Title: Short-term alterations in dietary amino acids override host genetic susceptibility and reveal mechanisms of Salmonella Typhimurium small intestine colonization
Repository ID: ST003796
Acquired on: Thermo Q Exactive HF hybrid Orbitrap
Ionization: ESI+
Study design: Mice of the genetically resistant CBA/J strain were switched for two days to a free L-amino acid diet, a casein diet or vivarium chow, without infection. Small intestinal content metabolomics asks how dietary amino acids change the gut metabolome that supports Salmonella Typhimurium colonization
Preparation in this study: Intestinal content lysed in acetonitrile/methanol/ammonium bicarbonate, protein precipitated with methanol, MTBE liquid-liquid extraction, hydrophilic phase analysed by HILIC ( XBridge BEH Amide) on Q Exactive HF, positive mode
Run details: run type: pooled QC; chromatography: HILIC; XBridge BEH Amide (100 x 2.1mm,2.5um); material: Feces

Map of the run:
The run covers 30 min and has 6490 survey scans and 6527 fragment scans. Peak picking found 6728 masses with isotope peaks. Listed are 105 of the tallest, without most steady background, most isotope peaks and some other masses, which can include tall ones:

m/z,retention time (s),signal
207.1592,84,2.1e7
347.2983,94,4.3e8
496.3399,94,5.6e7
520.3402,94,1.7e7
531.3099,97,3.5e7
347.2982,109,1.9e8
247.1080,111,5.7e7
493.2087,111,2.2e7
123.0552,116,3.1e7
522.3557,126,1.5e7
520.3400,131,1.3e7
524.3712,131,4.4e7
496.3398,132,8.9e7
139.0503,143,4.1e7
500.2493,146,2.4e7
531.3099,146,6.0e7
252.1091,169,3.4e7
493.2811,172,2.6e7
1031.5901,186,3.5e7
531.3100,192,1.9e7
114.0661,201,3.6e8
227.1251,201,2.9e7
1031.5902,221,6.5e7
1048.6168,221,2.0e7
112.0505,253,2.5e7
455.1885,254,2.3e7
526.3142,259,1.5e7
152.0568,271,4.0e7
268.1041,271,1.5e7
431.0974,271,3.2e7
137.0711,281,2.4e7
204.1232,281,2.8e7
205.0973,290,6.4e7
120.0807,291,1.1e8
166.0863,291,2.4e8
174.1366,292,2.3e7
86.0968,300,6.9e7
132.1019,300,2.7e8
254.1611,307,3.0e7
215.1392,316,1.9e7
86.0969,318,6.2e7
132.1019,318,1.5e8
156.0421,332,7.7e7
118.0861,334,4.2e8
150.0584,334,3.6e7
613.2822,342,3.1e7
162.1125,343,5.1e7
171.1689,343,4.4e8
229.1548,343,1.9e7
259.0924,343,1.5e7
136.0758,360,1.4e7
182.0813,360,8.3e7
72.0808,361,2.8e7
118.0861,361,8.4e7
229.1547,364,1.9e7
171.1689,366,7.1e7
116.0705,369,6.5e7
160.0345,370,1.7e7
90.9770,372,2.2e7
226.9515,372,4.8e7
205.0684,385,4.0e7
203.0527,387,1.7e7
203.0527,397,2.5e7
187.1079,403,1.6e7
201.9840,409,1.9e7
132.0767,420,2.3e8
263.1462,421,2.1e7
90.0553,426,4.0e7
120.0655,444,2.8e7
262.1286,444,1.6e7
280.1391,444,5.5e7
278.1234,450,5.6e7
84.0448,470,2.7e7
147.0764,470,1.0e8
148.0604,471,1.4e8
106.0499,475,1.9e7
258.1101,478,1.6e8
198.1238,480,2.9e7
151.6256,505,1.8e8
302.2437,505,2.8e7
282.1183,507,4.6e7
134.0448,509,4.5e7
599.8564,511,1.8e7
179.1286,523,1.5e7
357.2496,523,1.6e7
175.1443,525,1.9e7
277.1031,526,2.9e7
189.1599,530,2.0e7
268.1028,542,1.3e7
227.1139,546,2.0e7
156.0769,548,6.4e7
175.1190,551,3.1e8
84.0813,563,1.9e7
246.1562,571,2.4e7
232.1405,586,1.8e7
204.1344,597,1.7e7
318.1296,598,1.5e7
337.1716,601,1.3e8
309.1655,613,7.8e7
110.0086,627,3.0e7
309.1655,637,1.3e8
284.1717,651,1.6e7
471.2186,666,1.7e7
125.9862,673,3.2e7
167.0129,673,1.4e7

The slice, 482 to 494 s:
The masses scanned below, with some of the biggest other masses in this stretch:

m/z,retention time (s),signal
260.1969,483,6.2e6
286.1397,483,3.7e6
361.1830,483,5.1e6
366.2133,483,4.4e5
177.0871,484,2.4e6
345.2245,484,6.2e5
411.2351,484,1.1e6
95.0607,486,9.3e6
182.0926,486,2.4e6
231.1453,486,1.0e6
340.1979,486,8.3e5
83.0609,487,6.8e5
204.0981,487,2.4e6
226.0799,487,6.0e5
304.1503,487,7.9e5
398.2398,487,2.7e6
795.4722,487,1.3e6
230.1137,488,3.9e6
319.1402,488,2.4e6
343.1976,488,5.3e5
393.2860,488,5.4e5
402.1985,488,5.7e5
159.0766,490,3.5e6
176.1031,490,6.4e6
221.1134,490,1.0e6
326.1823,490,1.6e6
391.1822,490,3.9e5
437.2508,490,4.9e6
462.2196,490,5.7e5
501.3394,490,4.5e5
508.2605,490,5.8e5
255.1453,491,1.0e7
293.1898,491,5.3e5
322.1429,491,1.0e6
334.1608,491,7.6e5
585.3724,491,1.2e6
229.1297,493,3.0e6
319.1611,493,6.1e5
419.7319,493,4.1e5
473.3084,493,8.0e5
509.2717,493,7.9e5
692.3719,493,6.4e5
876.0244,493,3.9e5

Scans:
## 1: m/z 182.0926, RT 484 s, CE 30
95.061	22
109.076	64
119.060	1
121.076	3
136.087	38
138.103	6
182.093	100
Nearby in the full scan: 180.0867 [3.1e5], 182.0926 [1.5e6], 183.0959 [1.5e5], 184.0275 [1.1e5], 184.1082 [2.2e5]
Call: Likely formula C8H11N3O2 ([M+H]+, ion C8H12N3O2+). Estimated probability 0.98. Class: Carboxylic acids and derivatives.
Chance of each structure for C8H11N3O2 [M+H]+: CC1NC(C(=O)O)Cc2[nH]cnc21 (0.36); CC1(C(=O)O)Cc2nc[nH]c2CN1 (0.10); CC1(C(=O)O)NCCc2[nH]cnc21 (0.04); Cn1cnc2c1CC(C(=O)O)NC2 (0.03); not listed (0.47)
Assigned peaks: m/z 95.061 C5H7N2+ (C3H5NO2 lost); m/z 109.076 C6H9N2+ (C2H3NO2 lost); m/z 121.076 C7H9N2+ (CH3NO2 lost); m/z 136.087 C7H10N3+ (CH2O2 lost); m/z 138.103 C7H12N3+ (CO2 lost); m/z 182.093 precursor

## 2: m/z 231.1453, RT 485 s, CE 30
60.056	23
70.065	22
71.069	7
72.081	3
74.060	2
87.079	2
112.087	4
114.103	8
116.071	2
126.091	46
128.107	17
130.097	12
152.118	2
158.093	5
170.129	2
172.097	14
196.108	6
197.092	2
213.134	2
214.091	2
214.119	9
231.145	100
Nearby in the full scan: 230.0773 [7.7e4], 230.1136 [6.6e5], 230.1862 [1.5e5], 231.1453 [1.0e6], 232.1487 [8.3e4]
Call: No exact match. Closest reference: Octopine, CC(NC(CCCN=C(N)N)C(=O)O)C(=O)O ([M+H]+ 247.1401), shifted by -15.9949 (-O). Formula C9H18N4O3, [M+H]+. Suggests one oxygen fewer (a deoxy form). The scaffold is a hypothesis.
Assigned peaks: m/z 70.065 C4H8N+; m/z 72.081 C4H10N+; m/z 112.087 C5H10N3+; m/z 114.103 C5H12N3+; m/z 116.071 C5H10NO2+; m/z 126.091 C7H12NO+; m/z 128.107 C7H14NO+; m/z 130.097 C5H12N3O+; m/z 158.093 C6H12N3O2+ (C3H7NO lost); m/z 172.097 C8H14NO3+ (CH5N3 lost); m/z 213.134 C9H17N4O2+ (H2O lost); m/z 214.119 C9H16N3O3+ (NH3 lost); m/z 231.145 precursor

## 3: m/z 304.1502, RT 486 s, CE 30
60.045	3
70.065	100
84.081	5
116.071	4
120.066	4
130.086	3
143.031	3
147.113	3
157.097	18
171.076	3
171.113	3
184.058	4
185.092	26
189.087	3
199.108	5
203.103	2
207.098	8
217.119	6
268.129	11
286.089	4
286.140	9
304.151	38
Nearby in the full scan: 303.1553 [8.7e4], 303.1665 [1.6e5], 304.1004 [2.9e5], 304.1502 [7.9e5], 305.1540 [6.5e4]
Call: Likely formula C12H21N3O6 ([M+H]+, ion C12H22N3O6+). Estimated probability 0.98.
Assigned peaks: m/z 70.065 C4H8N+; m/z 84.081 C5H10N+; m/z 157.097 C7H13N2O2+; m/z 185.092 C8H13N2O3+; m/z 199.108 C9H15N2O3+; m/z 207.098 C7H15N2O5+ (C5H7NO lost); m/z 217.119 C9H17N2O4+ (C3H5NO2 lost); m/z 268.129 C12H18N3O4+ (2 H2O lost); m/z 286.140 C12H20N3O5+ (H2O lost); m/z 304.151 precursor

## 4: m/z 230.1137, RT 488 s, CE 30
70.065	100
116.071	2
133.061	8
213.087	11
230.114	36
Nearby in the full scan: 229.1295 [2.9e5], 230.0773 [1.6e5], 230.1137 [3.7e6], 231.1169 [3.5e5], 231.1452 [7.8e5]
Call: The ion is C9H16N3O4+. Estimated probability 1.00. Class: Peptidomimetics.
Assigned peaks: m/z 70.065 C4H8N+; m/z 133.061 C4H9N2O3+ (C5H7NO lost); m/z 213.087 C9H13N2O4+ (NH3 lost); m/z 230.114 precursor

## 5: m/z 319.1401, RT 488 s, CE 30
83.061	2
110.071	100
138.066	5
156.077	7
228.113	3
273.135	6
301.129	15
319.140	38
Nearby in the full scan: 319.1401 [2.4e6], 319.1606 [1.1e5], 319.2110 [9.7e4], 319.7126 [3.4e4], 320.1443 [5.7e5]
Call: [M+H]+ of C15H18N4O4; a weak lead is histidyltyrosine, NC(Cc1cnc[nH]1)C(=O)NC(Cc1ccc(O)cc1)C(=O)O or something close to it. Estimated probability 0.52. Class: Carboxylic acids and derivatives.
Chance of each structure for C15H18N4O4 [M+H]+: histidyltyrosine, NC(Cc1cnc[nH]1)C(=O)NC(Cc1ccc(O)cc1)C(=O)O (0.35); not listed (0.65)
Assigned peaks: m/z 110.071 C5H8N3+; m/z 138.066 C6H8N3O+; m/z 156.077 C6H10N3O2+; m/z 273.135 C14H17N4O2+ (CH2O2 lost); m/z 301.129 C15H17N4O3+ (H2O lost); m/z 319.140 precursor

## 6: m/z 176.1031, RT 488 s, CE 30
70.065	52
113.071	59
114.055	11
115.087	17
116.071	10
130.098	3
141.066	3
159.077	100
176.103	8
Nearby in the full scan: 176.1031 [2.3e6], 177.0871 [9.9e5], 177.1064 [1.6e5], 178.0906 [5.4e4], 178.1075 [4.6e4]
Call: Putatively Citrulline (C6H13N3O3, [M+H]+): NC(=O)NCCCC(N)C(=O)O. Compound class: Organic acids and derivatives > Carboxylic acids and derivatives.
Assigned peaks: m/z 70.065 C4H8N+; m/z 113.071 C5H9N2O+ (CH5NO2 lost); m/z 114.055 C5H8NO2+ (CH6N2O lost); m/z 115.087 C5H11N2O+ (CH3NO2 lost); m/z 116.071 C5H10NO2+ from *CCCC(N)C(=O)O; m/z 130.098 C5H12N3O+ (CH2O2 lost); m/z 141.066 C6H9N2O2+ (H2O + NH3 lost); m/z 159.077 C6H11N2O3+ (NH3 lost); m/z 176.103 precursor

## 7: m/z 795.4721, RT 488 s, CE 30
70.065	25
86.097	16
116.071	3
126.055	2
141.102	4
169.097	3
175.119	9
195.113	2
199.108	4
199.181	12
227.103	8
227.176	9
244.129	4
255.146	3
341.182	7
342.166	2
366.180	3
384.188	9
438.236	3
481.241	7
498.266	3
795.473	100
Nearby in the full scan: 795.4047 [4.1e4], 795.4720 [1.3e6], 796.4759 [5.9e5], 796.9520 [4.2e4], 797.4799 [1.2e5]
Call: Fragments with one fitting formula: 169.097 C8H13N2O2+, 141.102 C7H13N2O+, 126.055 C6H8NO2+, 116.071 C5H10NO2+, 86.097 C5H12N+, 70.065 C4H8N+. Often a marker: 86.097 (leucine or isoleucine immonium), 70.065 (proline immonium); isomers are possible.

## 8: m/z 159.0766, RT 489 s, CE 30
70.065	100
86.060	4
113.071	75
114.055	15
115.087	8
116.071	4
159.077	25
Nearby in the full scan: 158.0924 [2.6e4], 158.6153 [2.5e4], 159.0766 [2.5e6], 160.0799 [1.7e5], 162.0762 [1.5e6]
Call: Elutes with scan 6, and the two masses fit one molecule, C6H13N3O3, as [M+H]+ there and [M+H-NH3]+ here. The ion is then C6H11N2O3+.
Assigned peaks: m/z 70.065 C4H8N+ (C2H3NO3 lost); m/z 113.071 C5H9N2O+ (CH2O2 lost); m/z 114.055 C5H8NO2+ (CH3NO lost); m/z 115.087 C5H11N2O+ (CO2 lost); m/z 159.077 precursor

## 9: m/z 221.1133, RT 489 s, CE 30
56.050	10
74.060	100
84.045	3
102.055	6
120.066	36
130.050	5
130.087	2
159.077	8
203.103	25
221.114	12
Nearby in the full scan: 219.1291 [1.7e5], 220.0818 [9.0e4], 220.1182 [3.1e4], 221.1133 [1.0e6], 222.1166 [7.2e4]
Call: [M+H]+ of C8H16N2O5; a weak lead is threonyl-threonine, CC(O)C(N)C(=O)NC(C(=O)O)C(C)O or something close to it. Estimated probability 0.66. Class: Carboxylic acids and derivatives.
Assigned peaks: m/z 56.050 C3H6N+; m/z 74.060 C3H8NO+; m/z 102.055 C4H8NO2+; m/z 120.066 C4H10NO3+; m/z 130.050 C5H8NO3+ (C3H9NO2 lost); m/z 159.077 C6H11N2O3+ (C2H6O2 lost); m/z 203.103 C8H15N2O4+ (H2O lost); m/z 221.114 precursor

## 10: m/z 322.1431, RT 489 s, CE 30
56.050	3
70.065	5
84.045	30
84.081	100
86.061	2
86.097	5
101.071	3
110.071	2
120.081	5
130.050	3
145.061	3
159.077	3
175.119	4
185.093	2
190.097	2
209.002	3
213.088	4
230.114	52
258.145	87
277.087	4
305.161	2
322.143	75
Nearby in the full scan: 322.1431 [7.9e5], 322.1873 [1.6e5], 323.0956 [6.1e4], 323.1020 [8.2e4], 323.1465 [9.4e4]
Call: The ion is C12H24N3O5S+. Estimated probability 0.94.
Assigned peaks: m/z 70.065 C4H8N+; m/z 84.045 C4H6NO+; m/z 84.081 C5H10N+; m/z 86.097 C5H12N+; m/z 120.081 C8H10N+; m/z 213.088 C9H13N2O4+; m/z 230.114 C9H16N3O4+ (C3H8OS lost); m/z 258.145 C11H20N3O4+ (CH4OS lost); m/z 322.143 precursor

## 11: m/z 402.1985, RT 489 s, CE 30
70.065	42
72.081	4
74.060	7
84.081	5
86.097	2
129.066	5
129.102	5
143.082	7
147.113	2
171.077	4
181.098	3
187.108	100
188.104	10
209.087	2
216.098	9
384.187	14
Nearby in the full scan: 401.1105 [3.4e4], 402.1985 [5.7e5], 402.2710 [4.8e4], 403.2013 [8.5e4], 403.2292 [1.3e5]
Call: Likely formula C16H27N5O7 ([M+H]+, ion C16H28N5O7+). Estimated probability 1.00. Class: Polypeptides.
Chance of each structure for C16H27N5O7 [M+H]+: CC(NC(=O)C1CCCN1C(=O)C(NC(=O)C(N)CC(N)=O)C(C)O)C(=O)O (in silico) (0.18); not listed (0.82)
Assigned peaks: m/z 70.065 C4H8N+; m/z 72.081 C4H10N+; m/z 74.060 C3H8NO+; m/z 84.081 C5H10N+; m/z 129.066 C5H9N2O2+; m/z 129.102 C6H13N2O+; m/z 143.082 C6H11N2O2+; m/z 171.077 C7H11N2O3+; m/z 187.108 C8H15N2O3+; m/z 188.104 C7H14N3O3+; m/z 216.098 C8H14N3O4+; m/z 384.187 C16H26N5O6+ (H2O lost)

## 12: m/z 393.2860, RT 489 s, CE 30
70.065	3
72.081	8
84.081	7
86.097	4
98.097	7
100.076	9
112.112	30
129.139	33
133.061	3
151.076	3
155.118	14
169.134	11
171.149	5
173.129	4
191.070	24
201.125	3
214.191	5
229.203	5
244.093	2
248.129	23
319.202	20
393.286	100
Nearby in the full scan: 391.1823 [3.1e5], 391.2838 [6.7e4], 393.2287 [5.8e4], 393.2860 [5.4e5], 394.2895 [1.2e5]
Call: Likely formula C21H36N4O3 ([M+H]+, ion C21H37N4O3+). Estimated probability 0.93.
Chance of each structure for C21H36N4O3 [M+H]+: COc1ccc(C=CC(=O)NCCCNCCCCNCCCN)cc1OC (in silico) (0.15); not listed (0.85)
Assigned peaks: m/z 70.065 C4H8N+; m/z 72.081 C4H10N+; m/z 84.081 C5H10N+; m/z 86.097 C5H12N+; m/z 98.097 C6H12N+; m/z 100.076 C5H10NO+; m/z 112.112 C7H14N+; m/z 129.139 C7H17N2+; m/z 133.061 C4H9N2O3+; m/z 151.076 C9H11O2+; m/z 155.118 C8H15N2O+; m/z 169.134 C9H17N2O+; m/z 171.149 C9H19N2O+; m/z 173.129 C8H17N2O2+; m/z 191.070 C11H11O3+; m/z 214.191 C11H24N3O+; m/z 229.203 C11H25N4O+; m/z 248.129 C14H18NO3+; m/z 319.202 C18H27N2O3+ (C3H10N2 lost); m/z 393.286 precursor

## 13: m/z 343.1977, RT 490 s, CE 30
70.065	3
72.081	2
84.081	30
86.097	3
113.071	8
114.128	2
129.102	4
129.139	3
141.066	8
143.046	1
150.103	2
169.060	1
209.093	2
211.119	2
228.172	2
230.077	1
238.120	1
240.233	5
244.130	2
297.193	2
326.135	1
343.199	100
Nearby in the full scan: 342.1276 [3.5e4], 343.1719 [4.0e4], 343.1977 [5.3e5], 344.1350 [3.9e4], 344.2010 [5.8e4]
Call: Tentative composition C15H27N4O5+. Estimated probability 0.55.
Assigned peaks: m/z 70.065 C4H8N+; m/z 72.081 C4H10N+; m/z 84.081 C5H10N+; m/z 86.097 C5H12N+; m/z 113.071 C5H9N2O+; m/z 114.128 C7H16N+; m/z 129.102 C6H13N2O+; m/z 129.139 C7H17N2+; m/z 141.066 C6H9N2O2+; m/z 143.046 C5H7N2O3+; m/z 150.103 C8H12N3+; m/z 169.060 C7H9N2O3+; m/z 209.093 C10H13N2O3+; m/z 211.119 C9H15N4O2+; m/z 230.077 C8H12N3O5+; m/z 297.193 C14H25N4O3+ (CH2O2 lost); m/z 343.199 precursor

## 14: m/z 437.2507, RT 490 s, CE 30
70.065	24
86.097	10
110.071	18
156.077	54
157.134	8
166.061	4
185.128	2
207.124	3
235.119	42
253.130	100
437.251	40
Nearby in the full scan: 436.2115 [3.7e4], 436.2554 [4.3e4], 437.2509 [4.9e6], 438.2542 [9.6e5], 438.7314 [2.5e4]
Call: Comes out with scan 12, and the two masses fit one molecule, C21H36N4O3, as [M+H]+ there and [M+2Na-H]+ here. Going by this scan only: Likely formula C20H32N6O5 ([M+H]+, ion C20H33N6O5+). Estimated probability 1.00. Class: Polypeptides.
Chance of each structure for C20H32N6O5 [M+H]+: CCC(C)C(NC(=O)C(C)N)C(=O)N1CCCC1C(=O)NC(Cc1cnc[nH]1)C(=O)O (in silico) (0.08); CC(C)CC(NC(=O)C(C)N)C(=O)N1CCCC1C(=O)NC(Cc1cnc[nH]1)C(=O)O (in silico) (0.07); not listed (0.85)
Assigned peaks: m/z 70.065 C4H8N+; m/z 86.097 C5H12N+; m/z 110.071 C5H8N3+; m/z 156.077 C6H10N3O2+; m/z 157.134 C8H17N2O+; m/z 235.119 C11H15N4O2+; m/z 253.130 C11H17N4O3+; m/z 437.251 precursor

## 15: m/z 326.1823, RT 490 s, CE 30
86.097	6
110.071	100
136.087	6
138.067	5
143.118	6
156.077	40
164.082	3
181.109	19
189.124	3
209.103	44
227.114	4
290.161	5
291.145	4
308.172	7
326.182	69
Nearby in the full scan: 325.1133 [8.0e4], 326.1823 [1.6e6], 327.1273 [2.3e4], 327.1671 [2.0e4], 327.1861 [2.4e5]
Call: Likely formula C14H23N5O4 ([M+H]+, ion C14H24N5O4+). Estimated probability 0.99. Class: Polypeptides.
Chance of each structure for C14H23N5O4 [M+H]+: CC(NC(=O)C(N)Cc1cnc[nH]1)C(=O)NC(C(=O)O)C(C)C (0.45); not listed (0.55)
Assigned peaks: m/z 86.097 C5H12N+; m/z 110.071 C5H8N3+; m/z 136.087 C7H10N3+; m/z 138.067 C6H8N3O+; m/z 143.118 C7H15N2O+; m/z 156.077 C6H10N3O2+; m/z 181.109 C8H13N4O+; m/z 209.103 C9H13N4O2+; m/z 290.161 C14H20N5O2+ (2 H2O lost); m/z 308.172 C14H22N5O3+ (H2O lost); m/z 326.182 precursor

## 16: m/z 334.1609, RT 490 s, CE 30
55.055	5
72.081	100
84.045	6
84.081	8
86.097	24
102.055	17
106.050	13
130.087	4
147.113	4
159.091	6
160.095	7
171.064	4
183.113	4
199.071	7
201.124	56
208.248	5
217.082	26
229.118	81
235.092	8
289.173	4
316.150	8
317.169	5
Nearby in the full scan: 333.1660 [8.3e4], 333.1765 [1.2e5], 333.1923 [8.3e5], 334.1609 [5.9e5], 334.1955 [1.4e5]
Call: [M+H]+ of C13H23N3O7; probably Val-Glu-Ser, CC(C)C(N)C(=O)NC(CCC(=O)O)C(=O)NC(CO)C(=O)O or a near isomer. Estimated probability 0.72.
Assigned peaks: m/z 55.055 C4H7+; m/z 72.081 C4H10N+; m/z 84.045 C4H6NO+; m/z 84.081 C5H10N+; m/z 86.097 C5H12N+; m/z 102.055 C4H8NO2+; m/z 106.050 C3H8NO3+; m/z 130.087 C6H12NO2+; m/z 159.091 C10H11N2+; m/z 199.071 C8H11N2O4+; m/z 201.124 C9H17N2O3+; m/z 217.082 C8H13N2O5+; m/z 229.118 C10H17N2O4+; m/z 235.092 C8H15N2O6+ (C5H9NO lost); m/z 316.150 C13H22N3O6+ (H2O lost)

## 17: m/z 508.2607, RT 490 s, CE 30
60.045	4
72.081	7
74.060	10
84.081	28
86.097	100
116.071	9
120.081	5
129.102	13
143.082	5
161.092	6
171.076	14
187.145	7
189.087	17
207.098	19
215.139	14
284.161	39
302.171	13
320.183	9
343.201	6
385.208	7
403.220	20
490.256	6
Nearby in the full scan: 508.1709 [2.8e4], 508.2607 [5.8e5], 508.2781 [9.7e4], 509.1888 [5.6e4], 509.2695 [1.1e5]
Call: Likely formula C20H37N5O10 ([M+H]+, ion C20H38N5O10+). Estimated probability 0.85.
Assigned peaks: m/z 60.045 C2H6NO+; m/z 72.081 C4H10N+; m/z 74.060 C3H8NO+; m/z 84.081 C5H10N+; m/z 86.097 C5H12N+; m/z 116.071 C5H10NO2+; m/z 120.081 C8H10N+; m/z 129.102 C6H13N2O+; m/z 143.082 C6H11N2O2+; m/z 161.092 C6H13N2O3+; m/z 171.076 C7H11N2O3+; m/z 189.087 C7H13N2O4+; m/z 207.098 C7H15N2O5+; m/z 215.139 C10H19N2O3+; m/z 284.161 C13H22N3O4+; m/z 302.171 C13H24N3O5+; m/z 320.183 C13H26N3O6+; m/z 403.220 C17H31N4O7+

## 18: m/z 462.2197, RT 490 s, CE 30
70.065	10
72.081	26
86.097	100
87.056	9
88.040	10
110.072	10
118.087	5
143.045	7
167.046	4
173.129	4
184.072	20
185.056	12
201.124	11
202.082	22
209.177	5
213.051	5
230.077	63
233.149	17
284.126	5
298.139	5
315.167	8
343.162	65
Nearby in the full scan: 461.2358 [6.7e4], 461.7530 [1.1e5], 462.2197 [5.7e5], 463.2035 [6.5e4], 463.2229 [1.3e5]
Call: Likely formula C18H31N5O9 ([M+H]+, ion C18H32N5O9+). Estimated probability 0.94. Class: Polypeptides.
Chance of each structure for C18H31N5O9 [M+H]+: CCC(C)C(NC(=O)C(CC(=O)O)NC(=O)C(N)CC(N)=O)C(=O)NC(C(=O)O)C(C)O (in silico) (0.11); not listed (0.89)
Assigned peaks: m/z 70.065 C4H8N+; m/z 72.081 C4H10N+; m/z 86.097 C5H12N+; m/z 87.056 C3H7N2O+; m/z 88.040 C3H6NO2+; m/z 110.072 C5H8N3+; m/z 118.087 C5H12NO2+; m/z 143.045 C5H7N2O3+; m/z 167.046 C7H7N2O3+; m/z 173.129 C8H17N2O2+; m/z 184.072 C7H10N3O3+; m/z 185.056 C7H9N2O4+; m/z 201.124 C9H17N2O3+; m/z 202.082 C7H12N3O4+; m/z 209.177 C11H21N4+; m/z 213.051 C8H9N2O5+; m/z 230.077 C8H12N3O5+; m/z 233.149 C10H21N2O4+; m/z 298.139 C13H20N3O5+; m/z 315.167 C13H23N4O5+; m/z 343.162 C14H23N4O6+

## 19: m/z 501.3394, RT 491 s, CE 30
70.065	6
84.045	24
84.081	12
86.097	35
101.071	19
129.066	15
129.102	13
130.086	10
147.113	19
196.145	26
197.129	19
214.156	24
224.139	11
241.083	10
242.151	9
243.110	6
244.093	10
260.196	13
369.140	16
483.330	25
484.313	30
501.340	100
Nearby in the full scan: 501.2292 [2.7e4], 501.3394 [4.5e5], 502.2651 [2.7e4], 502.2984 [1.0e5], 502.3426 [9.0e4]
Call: Likely formula C23H44N6O6 ([M+H]+, ion C23H45N6O6+). Estimated probability 0.98. Class: Polypeptides.
Chance of each structure for C23H44N6O6 [M+H]+: CC(C)CC(NC(=O)C(N)CCC(N)=O)C(=O)NC(CC(C)C)C(=O)NC(CCCCN)C(=O)O (in silico) (0.06); CCC(C)C(NC(=O)C(N)CCC(N)=O)C(=O)NC(CC(C)C)C(=O)NC(CCCCN)C(=O)O (in silico) (0.05); CCC(C)C(NC(=O)C(CC(C)C)NC(=O)C(N)CCC(N)=O)C(=O)NC(CCCCN)C(=O)O (in silico) (0.04); not listed (0.85)
Assigned peaks: m/z 70.065 C4H8N+; m/z 84.045 C4H6NO+; m/z 84.081 C5H10N+; m/z 86.097 C5H12N+; m/z 101.071 C4H9N2O+; m/z 129.066 C5H9N2O2+; m/z 129.102 C6H13N2O+; m/z 130.086 C6H12NO2+; m/z 147.113 C6H15N2O2+; m/z 196.145 C10H18N3O+; m/z 197.129 C10H17N2O2+; m/z 214.156 C10H20N3O2+; m/z 224.139 C11H18N3O2+; m/z 243.110 C9H15N4O4+; m/z 244.093 C9H14N3O5+; m/z 260.196 C12H26N3O3+; m/z 483.330 C23H43N6O5+ (H2O lost); m/z 484.313 C23H42N5O6+ (NH3 lost); m/z 501.340 precursor

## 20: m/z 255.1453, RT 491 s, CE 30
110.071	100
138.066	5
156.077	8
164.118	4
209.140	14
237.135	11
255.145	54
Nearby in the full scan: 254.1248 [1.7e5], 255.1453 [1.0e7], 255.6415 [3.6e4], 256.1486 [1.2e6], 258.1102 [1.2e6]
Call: [M+H]+ of C11H18N4O3. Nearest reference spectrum histidyl-dl-valine, CC(C)C(NC(=O)C(N)Cc1cnc[nH]1)C(=O)O; the fit is partial, so an isomer is as likely. Compound class: Organic acids and derivatives > Carboxylic acids and derivatives.
Assigned peaks: m/z 110.071 C5H8N3+; m/z 138.066 C6H8N3O+; m/z 156.077 C6H10N3O2+ (C5H9NO lost); m/z 164.118 C9H14N3+ (C2H5NO3 lost); m/z 209.140 C10H17N4O+ (CH2O2 lost); m/z 237.135 C11H17N4O2+ (H2O lost); m/z 255.145 precursor

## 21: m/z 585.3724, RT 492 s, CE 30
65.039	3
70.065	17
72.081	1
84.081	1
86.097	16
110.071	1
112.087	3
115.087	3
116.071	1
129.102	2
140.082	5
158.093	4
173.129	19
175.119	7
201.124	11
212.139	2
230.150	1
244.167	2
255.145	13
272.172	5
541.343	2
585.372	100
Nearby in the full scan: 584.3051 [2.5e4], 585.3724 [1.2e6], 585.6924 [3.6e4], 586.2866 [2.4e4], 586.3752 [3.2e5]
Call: Likely formula C26H48N8O7 ([M+H]+, ion C26H49N8O7+). Estimated probability 0.97.
Assigned peaks: m/z 65.039 C5H5+; m/z 70.065 C4H8N+; m/z 72.081 C4H10N+; m/z 84.081 C5H10N+; m/z 86.097 C5H12N+; m/z 110.071 C5H8N3+; m/z 112.087 C5H10N3+; m/z 115.087 C5H11N2O+; m/z 116.071 C5H10NO2+; m/z 129.102 C6H13N2O+; m/z 140.082 C6H10N3O+; m/z 158.093 C6H12N3O2+; m/z 173.129 C8H17N2O2+; m/z 175.119 C6H15N4O2+; m/z 201.124 C9H17N2O3+; m/z 212.139 C10H18N3O2+; m/z 230.150 C10H20N3O3+; m/z 244.167 C11H22N3O3+; m/z 255.145 C11H19N4O3+; m/z 272.172 C11H22N5O3+; m/z 585.372 precursor

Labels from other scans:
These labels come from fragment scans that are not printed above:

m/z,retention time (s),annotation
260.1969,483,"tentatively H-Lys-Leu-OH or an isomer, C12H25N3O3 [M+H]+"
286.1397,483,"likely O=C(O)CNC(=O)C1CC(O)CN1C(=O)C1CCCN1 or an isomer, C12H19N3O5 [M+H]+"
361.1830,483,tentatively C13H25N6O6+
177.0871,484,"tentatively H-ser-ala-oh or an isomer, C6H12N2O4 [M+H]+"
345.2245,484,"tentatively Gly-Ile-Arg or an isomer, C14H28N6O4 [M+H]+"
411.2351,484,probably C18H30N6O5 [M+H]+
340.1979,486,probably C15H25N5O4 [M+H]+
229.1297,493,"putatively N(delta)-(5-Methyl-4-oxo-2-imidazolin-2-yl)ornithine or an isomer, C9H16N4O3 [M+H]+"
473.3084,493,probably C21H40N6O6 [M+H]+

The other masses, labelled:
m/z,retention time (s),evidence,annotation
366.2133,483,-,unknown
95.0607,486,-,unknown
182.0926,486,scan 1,probably C8H11N3O2 [M+H]+
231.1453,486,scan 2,probably C9H18N4O3 [M+H]+
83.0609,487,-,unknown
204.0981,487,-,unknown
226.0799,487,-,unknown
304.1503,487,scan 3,probably C12H21N3O6 [M+H]+
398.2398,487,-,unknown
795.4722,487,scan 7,unknown
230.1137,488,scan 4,C9H16N3O4+
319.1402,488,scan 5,"tentatively histidyltyrosine or an isomer, C15H18N4O4 [M+H]+"
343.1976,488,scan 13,tentatively C15H27N4O5+
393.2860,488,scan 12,probably C21H36N4O3 [M+H]+
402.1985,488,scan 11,probably C16H27N5O7 [M+H]+
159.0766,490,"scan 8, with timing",probably [M+H-NH3]+ of the molecule that gives 176.1031 (putatively Citrulline)
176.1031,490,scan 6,"putatively Citrulline, C6H13N3O3 [M+H]+"
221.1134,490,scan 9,"tentatively threonyl-threonine or an isomer, C8H16N2O5 [M+H]+"
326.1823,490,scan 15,probably C14H23N5O4 [M+H]+
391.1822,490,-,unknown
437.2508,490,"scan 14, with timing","probably C20H32N6O5 [M+H]+, though it may just be [M+2Na-H]+ of the molecule that gives 393.2860 (C21H36N4O3)"
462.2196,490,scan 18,probably C18H31N5O9 [M+H]+
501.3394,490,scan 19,probably C23H44N6O6 [M+H]+
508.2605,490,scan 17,probably C20H37N5O10 [M+H]+
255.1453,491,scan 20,"tentatively histidyl-dl-valine or an isomer, C11H18N4O3 [M+H]+"
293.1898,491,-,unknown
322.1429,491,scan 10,C12H24N3O5S+
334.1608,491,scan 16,"likely Val-Glu-Ser or an isomer, C13H23N3O7 [M+H]+"
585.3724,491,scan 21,probably C26H48N8O7 [M+H]+
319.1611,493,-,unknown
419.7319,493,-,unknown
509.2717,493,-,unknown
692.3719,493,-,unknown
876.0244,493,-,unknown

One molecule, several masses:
- At 490 s, 2 masses probably come from one molecule, putatively Citrulline (C6H13N3O3): 176.1031 [M+H]+ and 159.0766 [M+H-NH3]+.